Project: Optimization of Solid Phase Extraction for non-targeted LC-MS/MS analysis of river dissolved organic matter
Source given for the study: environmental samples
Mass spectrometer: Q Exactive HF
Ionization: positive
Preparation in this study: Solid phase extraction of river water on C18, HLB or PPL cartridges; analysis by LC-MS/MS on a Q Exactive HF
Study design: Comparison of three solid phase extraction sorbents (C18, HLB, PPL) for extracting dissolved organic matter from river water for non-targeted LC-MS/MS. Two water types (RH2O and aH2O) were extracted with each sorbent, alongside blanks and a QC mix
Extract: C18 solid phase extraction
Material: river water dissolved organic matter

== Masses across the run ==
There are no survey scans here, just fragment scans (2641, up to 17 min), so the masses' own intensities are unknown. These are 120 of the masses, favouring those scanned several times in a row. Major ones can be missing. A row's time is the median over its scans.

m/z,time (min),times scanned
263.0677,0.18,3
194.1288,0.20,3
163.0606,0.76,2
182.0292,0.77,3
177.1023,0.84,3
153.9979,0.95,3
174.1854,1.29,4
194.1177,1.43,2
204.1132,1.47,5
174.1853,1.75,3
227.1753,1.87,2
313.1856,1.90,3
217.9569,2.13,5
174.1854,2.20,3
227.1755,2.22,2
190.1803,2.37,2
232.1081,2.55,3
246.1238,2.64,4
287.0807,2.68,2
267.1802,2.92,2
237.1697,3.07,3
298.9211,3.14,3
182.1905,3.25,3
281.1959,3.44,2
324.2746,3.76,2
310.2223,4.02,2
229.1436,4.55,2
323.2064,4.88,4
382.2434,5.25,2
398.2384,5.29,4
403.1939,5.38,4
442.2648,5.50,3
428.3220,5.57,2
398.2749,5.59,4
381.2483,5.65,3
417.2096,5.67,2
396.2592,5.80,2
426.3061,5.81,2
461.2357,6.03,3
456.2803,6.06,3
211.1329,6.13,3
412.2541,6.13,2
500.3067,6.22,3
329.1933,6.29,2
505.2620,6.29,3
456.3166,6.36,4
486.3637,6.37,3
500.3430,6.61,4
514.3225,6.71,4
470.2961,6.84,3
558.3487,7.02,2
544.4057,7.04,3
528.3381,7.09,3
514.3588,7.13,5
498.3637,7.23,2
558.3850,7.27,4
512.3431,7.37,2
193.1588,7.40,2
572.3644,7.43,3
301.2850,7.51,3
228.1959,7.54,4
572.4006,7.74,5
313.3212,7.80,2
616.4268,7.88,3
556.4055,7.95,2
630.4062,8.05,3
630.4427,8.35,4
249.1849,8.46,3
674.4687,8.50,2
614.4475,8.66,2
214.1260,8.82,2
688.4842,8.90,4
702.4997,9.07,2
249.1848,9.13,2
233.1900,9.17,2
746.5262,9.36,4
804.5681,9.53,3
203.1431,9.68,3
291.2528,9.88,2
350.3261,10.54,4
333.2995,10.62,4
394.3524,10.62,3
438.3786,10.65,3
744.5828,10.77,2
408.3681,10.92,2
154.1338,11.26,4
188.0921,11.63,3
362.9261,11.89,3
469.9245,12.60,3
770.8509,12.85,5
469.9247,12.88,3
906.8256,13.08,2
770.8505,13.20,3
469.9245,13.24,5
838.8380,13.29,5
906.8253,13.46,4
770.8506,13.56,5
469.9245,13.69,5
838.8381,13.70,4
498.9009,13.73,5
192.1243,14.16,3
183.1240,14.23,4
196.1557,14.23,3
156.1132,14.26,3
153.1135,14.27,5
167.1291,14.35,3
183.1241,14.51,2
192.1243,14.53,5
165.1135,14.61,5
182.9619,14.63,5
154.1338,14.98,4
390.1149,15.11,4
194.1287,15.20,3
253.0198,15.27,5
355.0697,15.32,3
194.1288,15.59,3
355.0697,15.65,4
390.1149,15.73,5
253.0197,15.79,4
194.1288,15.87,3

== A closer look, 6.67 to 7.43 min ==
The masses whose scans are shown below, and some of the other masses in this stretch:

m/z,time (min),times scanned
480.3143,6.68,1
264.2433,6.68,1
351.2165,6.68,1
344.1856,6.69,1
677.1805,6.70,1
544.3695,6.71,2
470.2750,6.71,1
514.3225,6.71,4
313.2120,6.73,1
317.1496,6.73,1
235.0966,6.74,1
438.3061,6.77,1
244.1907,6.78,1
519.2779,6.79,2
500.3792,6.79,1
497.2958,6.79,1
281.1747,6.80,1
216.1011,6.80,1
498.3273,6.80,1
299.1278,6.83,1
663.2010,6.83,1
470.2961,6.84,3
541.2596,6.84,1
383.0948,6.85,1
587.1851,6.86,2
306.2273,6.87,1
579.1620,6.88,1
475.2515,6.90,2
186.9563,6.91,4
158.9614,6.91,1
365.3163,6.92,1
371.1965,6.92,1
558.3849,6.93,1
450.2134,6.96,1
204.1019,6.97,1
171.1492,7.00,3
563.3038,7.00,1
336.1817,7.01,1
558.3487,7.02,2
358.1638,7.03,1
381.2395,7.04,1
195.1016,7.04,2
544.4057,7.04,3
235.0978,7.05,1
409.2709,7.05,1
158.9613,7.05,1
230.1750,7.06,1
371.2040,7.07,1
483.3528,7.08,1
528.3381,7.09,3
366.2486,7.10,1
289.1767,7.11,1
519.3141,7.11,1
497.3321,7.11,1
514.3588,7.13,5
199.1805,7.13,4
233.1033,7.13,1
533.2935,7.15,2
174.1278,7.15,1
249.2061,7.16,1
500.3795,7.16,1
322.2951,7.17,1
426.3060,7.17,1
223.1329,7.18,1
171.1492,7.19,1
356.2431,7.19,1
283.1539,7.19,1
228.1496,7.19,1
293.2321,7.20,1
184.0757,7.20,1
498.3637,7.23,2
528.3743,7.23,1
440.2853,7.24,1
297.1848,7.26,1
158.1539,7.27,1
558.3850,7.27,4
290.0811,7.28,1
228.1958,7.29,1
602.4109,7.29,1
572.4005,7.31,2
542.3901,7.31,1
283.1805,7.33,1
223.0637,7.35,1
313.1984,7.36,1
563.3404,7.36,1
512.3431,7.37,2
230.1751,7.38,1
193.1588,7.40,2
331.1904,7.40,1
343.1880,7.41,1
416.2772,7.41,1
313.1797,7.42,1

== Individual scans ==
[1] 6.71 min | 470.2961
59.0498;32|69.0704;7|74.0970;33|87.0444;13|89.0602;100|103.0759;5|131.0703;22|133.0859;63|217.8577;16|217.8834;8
Best ion formula, uncertain: C21H44NO10+. Confidence 0.51.
Assigned peaks:
m/z 59.0498 C3H7O+
m/z 69.0704 C5H9+
m/z 87.0444 C4H7O2+
m/z 89.0602 C4H9O2+
m/z 103.0759 C5H11O2+
m/z 131.0703 C6H11O3+
m/z 133.0859 C6H13O3+

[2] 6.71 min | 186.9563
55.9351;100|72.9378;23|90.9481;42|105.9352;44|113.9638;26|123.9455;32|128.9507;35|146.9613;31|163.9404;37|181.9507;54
Reads as inorganic or metal-containing ion. Confidence 0.80.

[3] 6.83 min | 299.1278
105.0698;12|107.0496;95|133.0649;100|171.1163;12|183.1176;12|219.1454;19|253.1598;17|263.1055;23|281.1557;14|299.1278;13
C18H18O4, [M+H]+: Enterolactone or an isomer (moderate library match). O=C1OCC(Cc2cccc(O)c2)C1Cc1cccc(O)c1.
Assigned peaks:
m/z 105.0698 C8H9+
m/z 107.0496 C7H7O+
m/z 133.0649 C9H9O+
m/z 299.1278 C18H19O4+ (precursor)

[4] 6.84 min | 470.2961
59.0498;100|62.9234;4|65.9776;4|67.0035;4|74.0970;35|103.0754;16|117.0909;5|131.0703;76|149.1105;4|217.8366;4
Best ion formula, uncertain: C21H44NO10+. Confidence 0.82.
Assigned peaks:
m/z 59.0498 C3H7O+
m/z 103.0754 C5H11O2+
m/z 117.0909 C6H13O2+
m/z 131.0703 C6H11O3+

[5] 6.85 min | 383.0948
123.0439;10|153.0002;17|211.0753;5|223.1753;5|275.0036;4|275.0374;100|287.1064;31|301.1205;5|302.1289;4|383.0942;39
Ion C21H19O5S+, likely [M+H]+ of C21H18O5S; structure open. Confidence 0.92.
Assigned peaks:
m/z 123.0439 C7H7O2+
m/z 153.0002 C7H5O2S+
m/z 211.0753 C14H11O2+
m/z 275.0374 C14H11O4S+
m/z 287.1064 C20H15O2+
m/z 383.0942 C21H19O5S+ (precursor)
Possible structures for C21H18O5S [M+H]+ (probability):
CC1=CC(=C(c2ccc(O)c(C)c2)c2ccccc2S(=O)(=O)O)C=CC1=O 0.19
CC1=CC(=O)C=CC1=C(c1ccc(O)cc1C)c1ccccc1S(=O)(=O)O 0.12
cresol red, Cc1cc(C2(c3ccc(O)c(C)c3)OS(=O)(=O)c3ccccc32)ccc1O 0.03
none of these 0.66

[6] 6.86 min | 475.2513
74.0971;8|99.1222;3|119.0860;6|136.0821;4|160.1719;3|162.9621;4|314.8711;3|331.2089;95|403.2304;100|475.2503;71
Best ion formula, uncertain: C21H40NaO10+. Confidence 0.56.
Assigned peaks:
m/z 119.0860 C9H11+
m/z 331.2089 C15H32NaO6+
m/z 403.2304 C18H36NaO8+
m/z 475.2503 C21H40NaO10+ (precursor)

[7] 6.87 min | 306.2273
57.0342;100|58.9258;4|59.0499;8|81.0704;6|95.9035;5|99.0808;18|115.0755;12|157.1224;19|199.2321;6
Ion C15H32NO5+, likely [M+NH4]+ of C15H28O5; structure open. Confidence 0.95.
Assigned peaks:
m/z 57.0342 C3H5O+
m/z 59.0499 C3H7O+
m/z 81.0704 C6H9+
m/z 99.0808 C6H11O+
m/z 115.0755 C6H11O2+
m/z 157.1224 C9H17O2+

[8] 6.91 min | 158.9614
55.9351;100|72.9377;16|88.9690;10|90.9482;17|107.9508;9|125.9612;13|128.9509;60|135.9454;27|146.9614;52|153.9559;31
Reads as salt cluster ion. Confidence 0.80.

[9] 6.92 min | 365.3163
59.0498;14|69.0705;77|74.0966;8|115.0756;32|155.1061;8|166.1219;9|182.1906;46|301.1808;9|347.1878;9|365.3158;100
Ion C22H41N2O2+, likely [M+H]+ of C22H40N2O2; structure open. Confidence 0.81.
Assigned peaks:
m/z 59.0498 C3H7O+
m/z 69.0705 C5H9+
m/z 74.0966 C4H12N+
m/z 115.0756 C6H11O2+
m/z 155.1061 C9H15O2+
m/z 166.1219 C10H16NO+
m/z 182.1906 C12H24N+
m/z 365.3158 C22H41N2O2+ (precursor)
Possible structures for C22H40N2O2 [M+H]+ (probability):
CC1(C)CC2(CC(C)(C)N1)OC1(CCCCCCCCCCC1)NC2=O 0.49
CC1(C)NCCC2(OC3(CCCCCCCCCCC3)NC2=O)C1(C)C 0.03
none of these 0.48

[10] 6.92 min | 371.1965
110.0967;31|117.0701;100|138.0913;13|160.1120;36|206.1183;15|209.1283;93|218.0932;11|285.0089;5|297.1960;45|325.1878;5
Ion formula C21H27N2O4+; adduct and structure open. Confidence 1.00. Likely class: Carboxylic acids and derivatives.
Assigned peaks:
m/z 110.0967 C7H12N+
m/z 117.0701 C9H9+
m/z 138.0913 C8H12NO+
m/z 160.1120 C11H14N+
m/z 206.1183 C12H16NO2+
m/z 209.1283 C11H17N2O2+
m/z 218.0932 C13H14O3+•
m/z 297.1960 C19H25N2O+

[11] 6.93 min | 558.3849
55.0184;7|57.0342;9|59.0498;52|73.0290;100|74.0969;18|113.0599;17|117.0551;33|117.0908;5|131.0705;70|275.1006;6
Ion C26H56NO11+, likely [M+NH4]+ of C26H52O11; structure open. Confidence 0.94.
Assigned peaks:
m/z 55.0184 C3H3O+
m/z 57.0342 C3H5O+
m/z 59.0498 C3H7O+
m/z 73.0290 C3H5O2+
m/z 113.0599 C6H9O2+
m/z 117.0551 C5H9O3+
m/z 117.0908 C6H13O2+
m/z 131.0705 C6H11O3+

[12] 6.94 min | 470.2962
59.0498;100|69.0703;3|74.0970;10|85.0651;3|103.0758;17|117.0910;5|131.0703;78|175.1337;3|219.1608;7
Ion C21H44NO10+, likely [M+NH4]+ of C21H40O10; structure open. Confidence 0.81.
Assigned peaks:
m/z 59.0498 C3H7O+
m/z 103.0758 C5H11O2+
m/z 117.0910 C6H13O2+
m/z 131.0703 C6H11O3+

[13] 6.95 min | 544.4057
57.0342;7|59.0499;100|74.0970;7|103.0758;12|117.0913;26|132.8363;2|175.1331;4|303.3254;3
Ion C26H58NO10+, likely [M+NH4]+ of C26H54O10; structure open. Confidence 0.85.
Assigned peaks:
m/z 57.0342 C3H5O+
m/z 59.0499 C3H7O+
m/z 103.0758 C5H11O2+
m/z 117.0913 C6H13O2+
Possible structures for C26H54O10 [M+NH4]+ (probability):
CC(O)COC(C)COC(C)COC(C)COC(C)COC(C)COC(C)COC(C)COCCO (in silico) 0.13
CC(CO)OCC(C)OCC(C)OCC(C)OCC(C)OCC(C)OCC(C)OCC(C)OCCO (in silico) 0.07
none of these 0.80

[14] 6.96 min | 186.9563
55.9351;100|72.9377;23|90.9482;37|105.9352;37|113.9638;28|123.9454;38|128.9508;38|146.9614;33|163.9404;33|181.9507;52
Reads as inorganic or metal-containing ion. Confidence 0.80.

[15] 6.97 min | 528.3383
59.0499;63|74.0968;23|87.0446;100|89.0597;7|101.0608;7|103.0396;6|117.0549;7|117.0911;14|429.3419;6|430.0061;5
Best ion formula, uncertain: C24H50NO11+. Confidence 0.83.
Assigned peaks:
m/z 59.0499 C3H7O+
m/z 87.0446 C4H7O2+
m/z 89.0597 C4H9O2+
m/z 103.0396 C4H7O3+
m/z 117.0549 C5H9O3+
m/z 117.0911 C6H13O2+

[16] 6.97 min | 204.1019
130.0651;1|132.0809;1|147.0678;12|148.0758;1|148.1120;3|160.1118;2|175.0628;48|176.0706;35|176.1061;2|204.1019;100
Ion C12H14NO2+, likely [M+H]+ of C12H13NO2; structure open. Confidence 0.99. Likely class: Coumarins and derivatives.
Assigned peaks:
m/z 147.0678 C9H9NO+•
m/z 148.1120 C10H14N+
m/z 175.0628 C10H9NO2+•
m/z 176.0706 C10H10NO2+
m/z 204.1019 C12H14NO2+ (precursor)

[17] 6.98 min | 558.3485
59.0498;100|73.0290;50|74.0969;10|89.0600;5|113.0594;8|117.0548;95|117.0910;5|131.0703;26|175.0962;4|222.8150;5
Ion C25H52NO12+, likely [M+NH4]+ of C25H48O12; structure open. Confidence 0.92.
Assigned peaks:
m/z 59.0498 C3H7O+
m/z 73.0290 C3H5O2+
m/z 89.0600 C4H9O2+
m/z 113.0594 C6H9O2+
m/z 117.0548 C5H9O3+
m/z 117.0910 C6H13O2+
m/z 131.0703 C6H11O3+
m/z 175.0962 C8H15O4+
Possible structures for C25H48O12 [M+NH4]+ (probability):
CCOC(=O)CCOCCOCCOCCOCCOCCOCCOCCOCC(=O)OC(C)(C)C 0.06
CCOC(=O)COCCOCCOCCOCCOCCOCCOCCOCCC(=O)OC(C)(C)C (in silico) 0.05
none of these 0.89

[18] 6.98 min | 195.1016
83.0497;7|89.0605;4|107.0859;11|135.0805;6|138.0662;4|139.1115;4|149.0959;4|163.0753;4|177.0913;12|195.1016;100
Ion C11H15O3+, likely [M+H]+ of C11H14O3; structure open. Confidence 0.84.
Assigned peaks:
m/z 83.0497 C5H7O+
m/z 107.0859 C8H11+
m/z 135.0805 C9H11O+
m/z 139.1115 C9H15O+
m/z 149.0959 C10H13O+
m/z 163.0753 C10H11O2+
m/z 177.0913 C11H13O2+
m/z 195.1016 C11H15O3+ (precursor)
Possible structures for C11H14O3 [M+H]+ (probability):
nectriapyrone, CC=C(C)c1cc(OC)c(C)c(=O)o1 0.18
6-methoxy-3,5-dimethyl-4-prop-2-enylpyran-2-one, C=CCc1c(C)c(OC)oc(=O)c1C 0.06
6-[(E)-but-2-en-2-yl]-2-methoxy-3-methylpyran-4-one, CC=C(C)c1cc(=O)c(C)c(OC)o1 0.03
none of these 0.73

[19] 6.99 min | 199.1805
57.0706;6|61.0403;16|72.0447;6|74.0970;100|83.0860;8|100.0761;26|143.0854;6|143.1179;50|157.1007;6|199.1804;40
Ion C11H23N2O+, likely [M+H]+ of C11H22N2O; structure open. Confidence 0.89.
Assigned peaks:
m/z 57.0706 C4H9+
m/z 72.0447 C3H6NO+
m/z 74.0970 C4H12N+
m/z 83.0860 C6H11+
m/z 100.0761 C5H10NO+
m/z 143.1179 C7H15N2O+
m/z 199.1804 C11H23N2O+ (precursor)
Possible structures for C11H22N2O [M+H]+ (probability):
3-cyclohexyl-1,1-diethylurea, CCN(CC)C(=O)NC1CCCCC1 0.20
none of these 0.80

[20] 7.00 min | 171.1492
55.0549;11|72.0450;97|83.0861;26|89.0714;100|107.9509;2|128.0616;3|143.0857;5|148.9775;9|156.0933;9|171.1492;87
Ion C9H19N2O+, likely [M+H]+ of C9H18N2O; structure open. Confidence 0.90.
Assigned peaks:
m/z 55.0549 C4H7+
m/z 72.0450 C3H6NO+
m/z 83.0861 C6H11+
m/z 89.0714 C3H9N2O+
m/z 171.1492 C9H19N2O+ (precursor)
Possible structures for C9H18N2O [M+H]+ (probability):
3-Cyclohexyl-1,1-dimethylurea, CN(C)C(=O)NC1CCCCC1 0.24
none of these 0.76

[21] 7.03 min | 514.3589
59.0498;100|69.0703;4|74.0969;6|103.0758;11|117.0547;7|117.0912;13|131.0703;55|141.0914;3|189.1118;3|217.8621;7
Ion C24H52NO10+, likely [M+NH4]+ of C24H48O10; structure open. Confidence 0.95.
Assigned peaks:
m/z 59.0498 C3H7O+
m/z 103.0758 C5H11O2+
m/z 117.0547 C5H9O3+
m/z 117.0912 C6H13O2+
m/z 131.0703 C6H11O3+
Possible structures for C24H48O10 [M+NH4]+ (probability):
CC(O)COC(C)COC(C)COC(C)COC(C)COC(C)COC(C)COC(C)C(=O)O (in silico) 0.16
CC(O)COC(C)COC(C)COC(C)C(=O)OC(C)COC(C)COC(C)COC(C)CO 0.08
CC(O)COC(C)COC(C)COC(C)COC(C)COC(C)COC(C)COCCC(=O)O 0.04
none of these 0.72

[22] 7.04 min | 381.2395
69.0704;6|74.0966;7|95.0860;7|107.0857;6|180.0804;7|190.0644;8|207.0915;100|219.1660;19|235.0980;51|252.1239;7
By mass alone: 107.0857 C8H11+, 95.0860 C7H11+, 74.0966 C4H12N+, 69.0704 C5H9+.

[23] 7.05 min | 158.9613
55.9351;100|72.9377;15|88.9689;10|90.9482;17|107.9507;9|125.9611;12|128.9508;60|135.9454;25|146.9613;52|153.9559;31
Reads as salt cluster ion. Confidence 0.80.

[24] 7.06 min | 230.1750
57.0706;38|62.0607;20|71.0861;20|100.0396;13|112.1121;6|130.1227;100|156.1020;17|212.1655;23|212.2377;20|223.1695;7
[M+H]+ of C12H23NO3, probably Icaridin, CCC(C)OC(=O)N1CCCCC1CCO. Confidence 0.72.
Assigned peaks:
m/z 57.0706 C4H9+
m/z 62.0607 C2H8NO+
m/z 71.0861 C5H11+
m/z 100.0396 C4H6NO2+
m/z 112.1121 C7H14N+
m/z 130.1227 C7H16NO+
m/z 156.1020 C8H14NO2+
m/z 212.1655 C12H22NO2+
Possible structures for C12H23NO3 [M+H]+ (probability):
Icaridin, CCC(C)OC(=O)N1CCCCC1CCO 0.72
none of these 0.28

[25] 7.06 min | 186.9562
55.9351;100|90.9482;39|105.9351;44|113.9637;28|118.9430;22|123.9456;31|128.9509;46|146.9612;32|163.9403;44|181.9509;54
Reads as inorganic or metal-containing ion. Confidence 0.80.

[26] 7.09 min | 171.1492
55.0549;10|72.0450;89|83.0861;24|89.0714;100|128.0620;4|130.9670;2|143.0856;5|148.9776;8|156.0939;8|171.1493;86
Ion C9H19N2O+, likely [M+H]+ of C9H18N2O; structure open. Confidence 0.90.
Assigned peaks:
m/z 55.0549 C4H7+
m/z 72.0450 C3H6NO+
m/z 83.0861 C6H11+
m/z 89.0714 C3H9N2O+
m/z 171.1493 C9H19N2O+ (precursor)
Possible structures for C9H18N2O [M+H]+ (probability):
3-Cyclohexyl-1,1-dimethylurea, CN(C)C(=O)NC1CCCCC1 0.24
none of these 0.76

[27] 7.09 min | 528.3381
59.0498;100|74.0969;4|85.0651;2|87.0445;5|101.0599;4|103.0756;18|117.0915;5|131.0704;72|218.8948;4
Ion C24H50NO11+, likely [M+NH4]+ of C24H46O11; structure open. Confidence 0.88.
Assigned peaks:
m/z 59.0498 C3H7O+
m/z 87.0445 C4H7O2+
m/z 103.0756 C5H11O2+
m/z 117.0915 C6H13O2+
m/z 131.0704 C6H11O3+

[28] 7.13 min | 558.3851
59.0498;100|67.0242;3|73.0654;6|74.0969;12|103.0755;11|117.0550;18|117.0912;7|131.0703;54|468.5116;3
Ion C26H56NO11+, likely [M+NH4]+ of C26H52O11; structure open. Confidence 0.84.
Assigned peaks:
m/z 59.0498 C3H7O+
m/z 73.0654 C4H9O+
m/z 103.0755 C5H11O2+
m/z 117.0550 C5H9O3+
m/z 117.0912 C6H13O2+
m/z 131.0703 C6H11O3+
Possible structures for C26H52O11 [M+NH4]+ (probability):
CC(O)COC(C)COC(C)COC(C)COC(C)COC(C)COC(C)COC(C)COCC(=O)O (in silico) 0.11
CC(CO)OCC(C)OCC(C)OCC(C)OCC(C)OCC(C)OCC(C)OCC(C)OCC(=O)O (in silico) 0.03
none of these 0.86

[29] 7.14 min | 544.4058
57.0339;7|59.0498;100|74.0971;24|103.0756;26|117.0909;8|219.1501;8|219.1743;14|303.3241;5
Best ion formula, uncertain: C26H58NO10+. Confidence 0.85.
Assigned peaks:
m/z 57.0339 C3H5O+
m/z 59.0498 C3H7O+
m/z 103.0756 C5H11O2+
m/z 117.0909 C6H13O2+
m/z 219.1743 C15H23O+

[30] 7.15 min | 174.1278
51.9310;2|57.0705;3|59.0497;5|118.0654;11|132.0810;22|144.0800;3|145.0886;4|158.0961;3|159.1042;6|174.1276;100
[M+H]+ of C12H15N; probably 2,2,4-Trimethyl-1,2-dihydroquinoline, CC1=CC(C)(C)Nc2ccccc21 or a near isomer. Confidence 0.71.
Assigned peaks:
m/z 57.0705 C4H9+
m/z 118.0654 C8H8N+
m/z 132.0810 C9H10N+
m/z 144.0800 C10H10N+
m/z 145.0886 C10H11N+•
m/z 158.0961 C11H12N+
m/z 159.1042 C11H13N+•
m/z 174.1276 C12H16N+ (precursor)
Possible structures for C12H15N [M+H]+ (probability):
2,2,4-Trimethyl-1,2-dihydroquinoline, CC1=CC(C)(C)Nc2ccccc21 0.47
none of these 0.53

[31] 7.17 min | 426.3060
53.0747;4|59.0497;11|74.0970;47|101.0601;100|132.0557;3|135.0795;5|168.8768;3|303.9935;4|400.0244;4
By mass alone: 101.0601 C5H9O2+, 59.0497 C3H7O+.

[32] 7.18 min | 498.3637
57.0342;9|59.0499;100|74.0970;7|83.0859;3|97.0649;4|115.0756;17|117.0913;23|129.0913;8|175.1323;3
Ion C24H52NO9+, likely [M+NH4]+ of C24H48O9; structure open. Confidence 0.87. Likely class: Organooxygen compounds.
Assigned peaks:
m/z 57.0342 C3H5O+
m/z 59.0499 C3H7O+
m/z 115.0756 C6H11O2+
m/z 117.0913 C6H13O2+
m/z 129.0913 C7H13O2+

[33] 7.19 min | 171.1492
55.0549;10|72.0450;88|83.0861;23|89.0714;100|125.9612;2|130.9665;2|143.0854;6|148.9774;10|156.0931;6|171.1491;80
Ion C9H19N2O+, likely [M+H]+ of C9H18N2O; structure open. Confidence 0.90.
Assigned peaks:
m/z 55.0549 C4H7+
m/z 72.0450 C3H6NO+
m/z 83.0861 C6H11+
m/z 89.0714 C3H9N2O+
m/z 171.1491 C9H19N2O+ (precursor)
Possible structures for C9H18N2O [M+H]+ (probability):
3-Cyclohexyl-1,1-dimethylurea, CN(C)C(=O)NC1CCCCC1 0.24
none of these 0.76

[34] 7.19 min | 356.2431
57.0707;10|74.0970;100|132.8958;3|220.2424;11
Ion C19H34NO5+, likely [M+H]+ of C19H33NO5; structure open. Confidence 0.73.
Assigned peaks:
m/z 57.0707 C4H9+
m/z 74.0970 C4H12N+

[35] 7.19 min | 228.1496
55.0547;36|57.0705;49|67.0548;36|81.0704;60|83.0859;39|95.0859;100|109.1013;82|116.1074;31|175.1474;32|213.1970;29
Best ion formula, uncertain: C14H18N3+. Confidence 0.59.
Assigned peaks:
m/z 55.0547 C4H7+
m/z 57.0705 C4H9+
m/z 67.0548 C5H7+
m/z 81.0704 C6H9+
m/z 83.0859 C6H11+
m/z 95.0859 C7H11+
m/z 109.1013 C8H13+

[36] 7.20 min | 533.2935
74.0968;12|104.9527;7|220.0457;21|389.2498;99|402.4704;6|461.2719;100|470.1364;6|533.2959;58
Appears at about the same time as scan 27, and the two masses fit one molecule, C24H46O11, as [M+NH4]+ there and [M+Na]+ here. So this ion is probably C24H46NaO11+.

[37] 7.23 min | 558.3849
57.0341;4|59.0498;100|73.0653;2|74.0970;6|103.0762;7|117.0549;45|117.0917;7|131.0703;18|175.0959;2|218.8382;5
Ion C26H56NO11+, likely [M+NH4]+ of C26H52O11; structure open. Confidence 0.86.
Assigned peaks:
m/z 57.0341 C3H5O+
m/z 59.0498 C3H7O+
m/z 103.0762 C5H11O2+
m/z 117.0549 C5H9O3+
m/z 117.0917 C6H13O2+
m/z 131.0703 C6H11O3+
Possible structures for C26H52O11 [M+NH4]+ (probability):
CC(O)COC(C)COC(C)COC(C)COC(C)COC(C)COC(C)COC(C)COCC(=O)O (in silico) 0.11
CC(CO)OCC(C)OCC(C)OCC(C)OCC(C)OCC(C)OCC(C)OCC(C)OCC(=O)O (in silico) 0.03
none of these 0.86

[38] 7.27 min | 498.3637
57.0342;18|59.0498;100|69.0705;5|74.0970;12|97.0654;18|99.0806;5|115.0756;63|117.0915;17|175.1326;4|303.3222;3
Ion C24H52NO9+, likely [M+NH4]+ of C24H48O9; structure open. Confidence 0.87.
Assigned peaks:
m/z 57.0342 C3H5O+
m/z 59.0498 C3H7O+
m/z 69.0705 C5H9+
m/z 97.0654 C6H9O+
m/z 99.0806 C6H11O+
m/z 115.0756 C6H11O2+
m/z 117.0915 C6H13O2+
m/z 175.1326 C9H19O3+

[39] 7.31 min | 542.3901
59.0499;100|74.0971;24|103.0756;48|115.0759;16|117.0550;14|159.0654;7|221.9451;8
By mass alone: 159.0654 C7H11O4+, 117.0550 C5H9O3+, 115.0759 C6H11O2+, 103.0756 C5H11O2+.

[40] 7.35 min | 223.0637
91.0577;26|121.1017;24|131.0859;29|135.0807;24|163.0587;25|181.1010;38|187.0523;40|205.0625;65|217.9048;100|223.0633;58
By mass alone: 135.0807 C9H11O+, 131.0859 C10H11+.

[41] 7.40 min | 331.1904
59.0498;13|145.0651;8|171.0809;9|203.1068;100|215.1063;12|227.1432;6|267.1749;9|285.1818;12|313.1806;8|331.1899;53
Tentatively 15-Hydroxy-7-oxodehydroabietic acid, CC(C)(O)c1ccc2c(c1)C(=O)CC1C(C)(C(=O)O)CCCC21C (C20H26O4, [M+H]+). Confidence 0.55. Likely class: Prenol lipids.
Assigned peaks:
m/z 59.0498 C3H7O+
m/z 145.0651 C10H9O+
m/z 171.0809 C12H11O+
m/z 203.1068 C13H15O2+
m/z 215.1063 C14H15O2+
m/z 227.1432 C16H19O+
m/z 267.1749 C19H23O+
m/z 313.1806 C20H25O3+
m/z 331.1899 C20H27O4+ (precursor)
Possible structures for C20H26O4 [M+H]+ (probability):
15-Hydroxy-7-oxodehydroabietic acid, CC(C)(O)c1ccc2c(c1)C(=O)CC1C(C)(C(=O)O)CCCC21C 0.55
none of these 0.45

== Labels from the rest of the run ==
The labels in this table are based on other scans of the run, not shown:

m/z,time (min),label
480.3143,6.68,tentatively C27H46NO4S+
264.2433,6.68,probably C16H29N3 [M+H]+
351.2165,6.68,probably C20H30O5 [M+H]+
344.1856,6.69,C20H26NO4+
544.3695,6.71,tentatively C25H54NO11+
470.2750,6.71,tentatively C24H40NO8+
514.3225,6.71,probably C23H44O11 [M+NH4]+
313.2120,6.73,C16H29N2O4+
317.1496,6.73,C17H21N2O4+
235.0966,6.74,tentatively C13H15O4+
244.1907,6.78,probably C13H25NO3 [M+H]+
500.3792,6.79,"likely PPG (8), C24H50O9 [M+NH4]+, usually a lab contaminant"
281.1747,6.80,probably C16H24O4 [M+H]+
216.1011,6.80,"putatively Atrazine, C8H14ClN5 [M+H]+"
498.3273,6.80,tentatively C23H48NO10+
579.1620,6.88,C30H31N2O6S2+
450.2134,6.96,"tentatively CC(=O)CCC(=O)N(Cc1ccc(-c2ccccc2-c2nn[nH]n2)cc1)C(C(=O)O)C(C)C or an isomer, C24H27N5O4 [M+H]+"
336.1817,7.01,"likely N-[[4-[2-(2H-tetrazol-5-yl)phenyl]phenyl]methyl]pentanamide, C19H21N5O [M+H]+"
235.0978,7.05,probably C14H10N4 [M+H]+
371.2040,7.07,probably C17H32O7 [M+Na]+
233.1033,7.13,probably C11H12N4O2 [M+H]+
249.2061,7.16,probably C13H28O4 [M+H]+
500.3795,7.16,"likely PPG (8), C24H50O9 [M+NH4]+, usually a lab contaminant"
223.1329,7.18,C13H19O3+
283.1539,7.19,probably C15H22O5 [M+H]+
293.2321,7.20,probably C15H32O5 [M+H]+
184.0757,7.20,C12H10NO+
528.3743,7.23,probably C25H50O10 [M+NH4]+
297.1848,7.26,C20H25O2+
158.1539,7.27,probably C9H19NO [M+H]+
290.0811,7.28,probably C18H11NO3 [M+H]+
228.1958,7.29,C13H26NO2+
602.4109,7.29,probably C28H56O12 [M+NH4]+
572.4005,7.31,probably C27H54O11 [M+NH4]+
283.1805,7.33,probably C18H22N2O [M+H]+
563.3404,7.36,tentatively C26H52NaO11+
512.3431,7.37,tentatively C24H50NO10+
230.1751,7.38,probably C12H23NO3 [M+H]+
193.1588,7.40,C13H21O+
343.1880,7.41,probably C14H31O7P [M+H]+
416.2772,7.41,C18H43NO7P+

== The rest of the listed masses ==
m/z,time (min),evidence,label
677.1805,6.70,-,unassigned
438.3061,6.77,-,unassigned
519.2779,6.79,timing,probably [M+Na]+ of the molecule that gives 514.3225 (C23H44O11)
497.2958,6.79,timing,probably [M+H]+ of the molecule that gives 514.3225 (C23H44O11)
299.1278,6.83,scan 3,"tentatively Enterolactone or an isomer, C18H18O4 [M+H]+"
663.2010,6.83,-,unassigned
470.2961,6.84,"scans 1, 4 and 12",probably C21H40O10 [M+NH4]+
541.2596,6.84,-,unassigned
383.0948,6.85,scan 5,probably C21H18O5S [M+H]+
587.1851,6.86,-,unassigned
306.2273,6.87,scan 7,probably C15H28O5 [M+NH4]+
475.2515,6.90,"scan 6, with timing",probably [M+Na]+ of the molecule that gives 470.2961 (C21H40O10)
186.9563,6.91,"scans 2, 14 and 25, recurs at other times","probably an inorganic or metal-containing ion (perhaps background, or a peak's tail)"
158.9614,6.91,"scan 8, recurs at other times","probably a salt cluster ion (perhaps background, or a peak's tail)"
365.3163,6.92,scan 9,probably C22H40N2O2 [M+H]+
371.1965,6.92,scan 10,C21H27N2O4+
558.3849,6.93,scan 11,probably C26H52O11 [M+NH4]+
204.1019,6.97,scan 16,probably C12H13NO2 [M+H]+
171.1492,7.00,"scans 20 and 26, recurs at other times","probably C9H18N2O [M+H]+ (perhaps background, or a peak's tail)"
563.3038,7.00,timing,probably [M+Na]+ of the molecule that gives 558.3487 (C25H48O12)
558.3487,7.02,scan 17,probably C25H48O12 [M+NH4]+
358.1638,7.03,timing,probably [M+Na]+ of the molecule that gives 336.1817 (C19H21N5O)
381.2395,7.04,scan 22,unassigned
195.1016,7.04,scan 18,probably C11H14O3 [M+H]+
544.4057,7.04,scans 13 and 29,probably C26H54O10 [M+NH4]+
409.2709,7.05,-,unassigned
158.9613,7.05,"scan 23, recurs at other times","probably a salt cluster ion (perhaps background, or a peak's tail)"
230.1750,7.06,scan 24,"likely Icaridin, C12H23NO3 [M+H]+"
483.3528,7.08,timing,"probably [M+H]+ of the molecule that gives 500.3795 (likely PPG (8)), usually a lab contaminant"
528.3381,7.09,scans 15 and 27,probably C24H46O11 [M+NH4]+
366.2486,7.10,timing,probably [M+NH4]+ of the molecule that gives 371.2040 (C17H32O7)
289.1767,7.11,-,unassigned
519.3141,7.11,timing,probably [M+Na]+ of the molecule that gives 514.3588 (C24H48O10)
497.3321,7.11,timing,probably [M+H]+ of the molecule that gives 514.3588 (C24H48O10)
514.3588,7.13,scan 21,probably C24H48O10 [M+NH4]+
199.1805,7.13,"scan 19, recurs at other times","probably C11H22N2O [M+H]+ (perhaps background, or a peak's tail)"
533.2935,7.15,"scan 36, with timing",probably [M+Na]+ of the molecule that gives 528.3381 (C24H46O11)
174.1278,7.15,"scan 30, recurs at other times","likely 2,2,4-Trimethyl-1,2-dihydroquinoline or an isomer, C12H15N [M+H]+, usually a lab contaminant (perhaps background, or a peak's tail)"
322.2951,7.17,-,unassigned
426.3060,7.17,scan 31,unassigned
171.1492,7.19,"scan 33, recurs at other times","probably C9H18N2O [M+H]+ (perhaps background, or a peak's tail)"
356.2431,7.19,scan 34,probably C19H33NO5 [M+H]+
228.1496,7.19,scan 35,tentatively C14H18N3+
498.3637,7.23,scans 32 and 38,"probably C24H48O9 [M+NH4]+, in a PEG-type series, so probably a contaminant"
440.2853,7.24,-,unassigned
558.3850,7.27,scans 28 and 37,probably C26H52O11 [M+NH4]+
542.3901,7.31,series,"probably an ethoxylated polymer, in a series 44.026 Da apart in neutral mass"
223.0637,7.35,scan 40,unassigned
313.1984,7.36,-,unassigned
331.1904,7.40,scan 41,"tentatively 15-Hydroxy-7-oxodehydroabietic acid, C20H26O4 [M+H]+"
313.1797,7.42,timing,probably [M+H-H2O]+ of the molecule that gives 331.1904 (tentatively 15-Hydroxy-7-oxodehydroabietic acid)

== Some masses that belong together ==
- At 6.71 min, 3 masses probably come from one molecule, C23H44O11: 514.3225 [M+NH4]+, 497.2958 [M+H]+ and 519.2779 [M+Na]+.
- At 6.84 min, 2 masses probably come from one molecule, C21H40O10: 470.2961 [M+NH4]+ and 475.2515 [M+Na]+.
- At 7.01 min, 2 masses probably come from one molecule, likely N-[[4-[2-(2H-tetrazol-5-yl)phenyl]phenyl]methyl]pentanamide (C19H21N5O): 336.1817 [M+H]+ and 358.1638 [M+Na]+.
- At 7.02 min, 2 masses probably come from one molecule, C25H48O12: 558.3487 [M+NH4]+ and 563.3038 [M+Na]+.
- At 7.07 min, 2 masses probably come from one molecule, C17H32O7: 371.2040 [M+Na]+ and 366.2486 [M+NH4]+.
- At 7.09 min, 2 masses probably come from one molecule, C24H46O11: 528.3381 [M+NH4]+ and 533.2935 [M+Na]+.
- At 7.13 min, 3 masses probably come from one molecule, C24H48O10: 514.3588 [M+NH4]+, 497.3321 [M+H]+ and 519.3141 [M+Na]+.
- At 7.16 min, 2 masses probably come from one molecule, likely PPG (8) (C24H50O9), usually a lab contaminant: 500.3795 [M+NH4]+ and 483.3528 [M+H]+.
- At 7.40 min, 2 masses probably come from one molecule, tentatively 15-Hydroxy-7-oxodehydroabietic acid (C20H26O4): 331.1904 [M+H]+ and 313.1797 [M+H-H2O]+.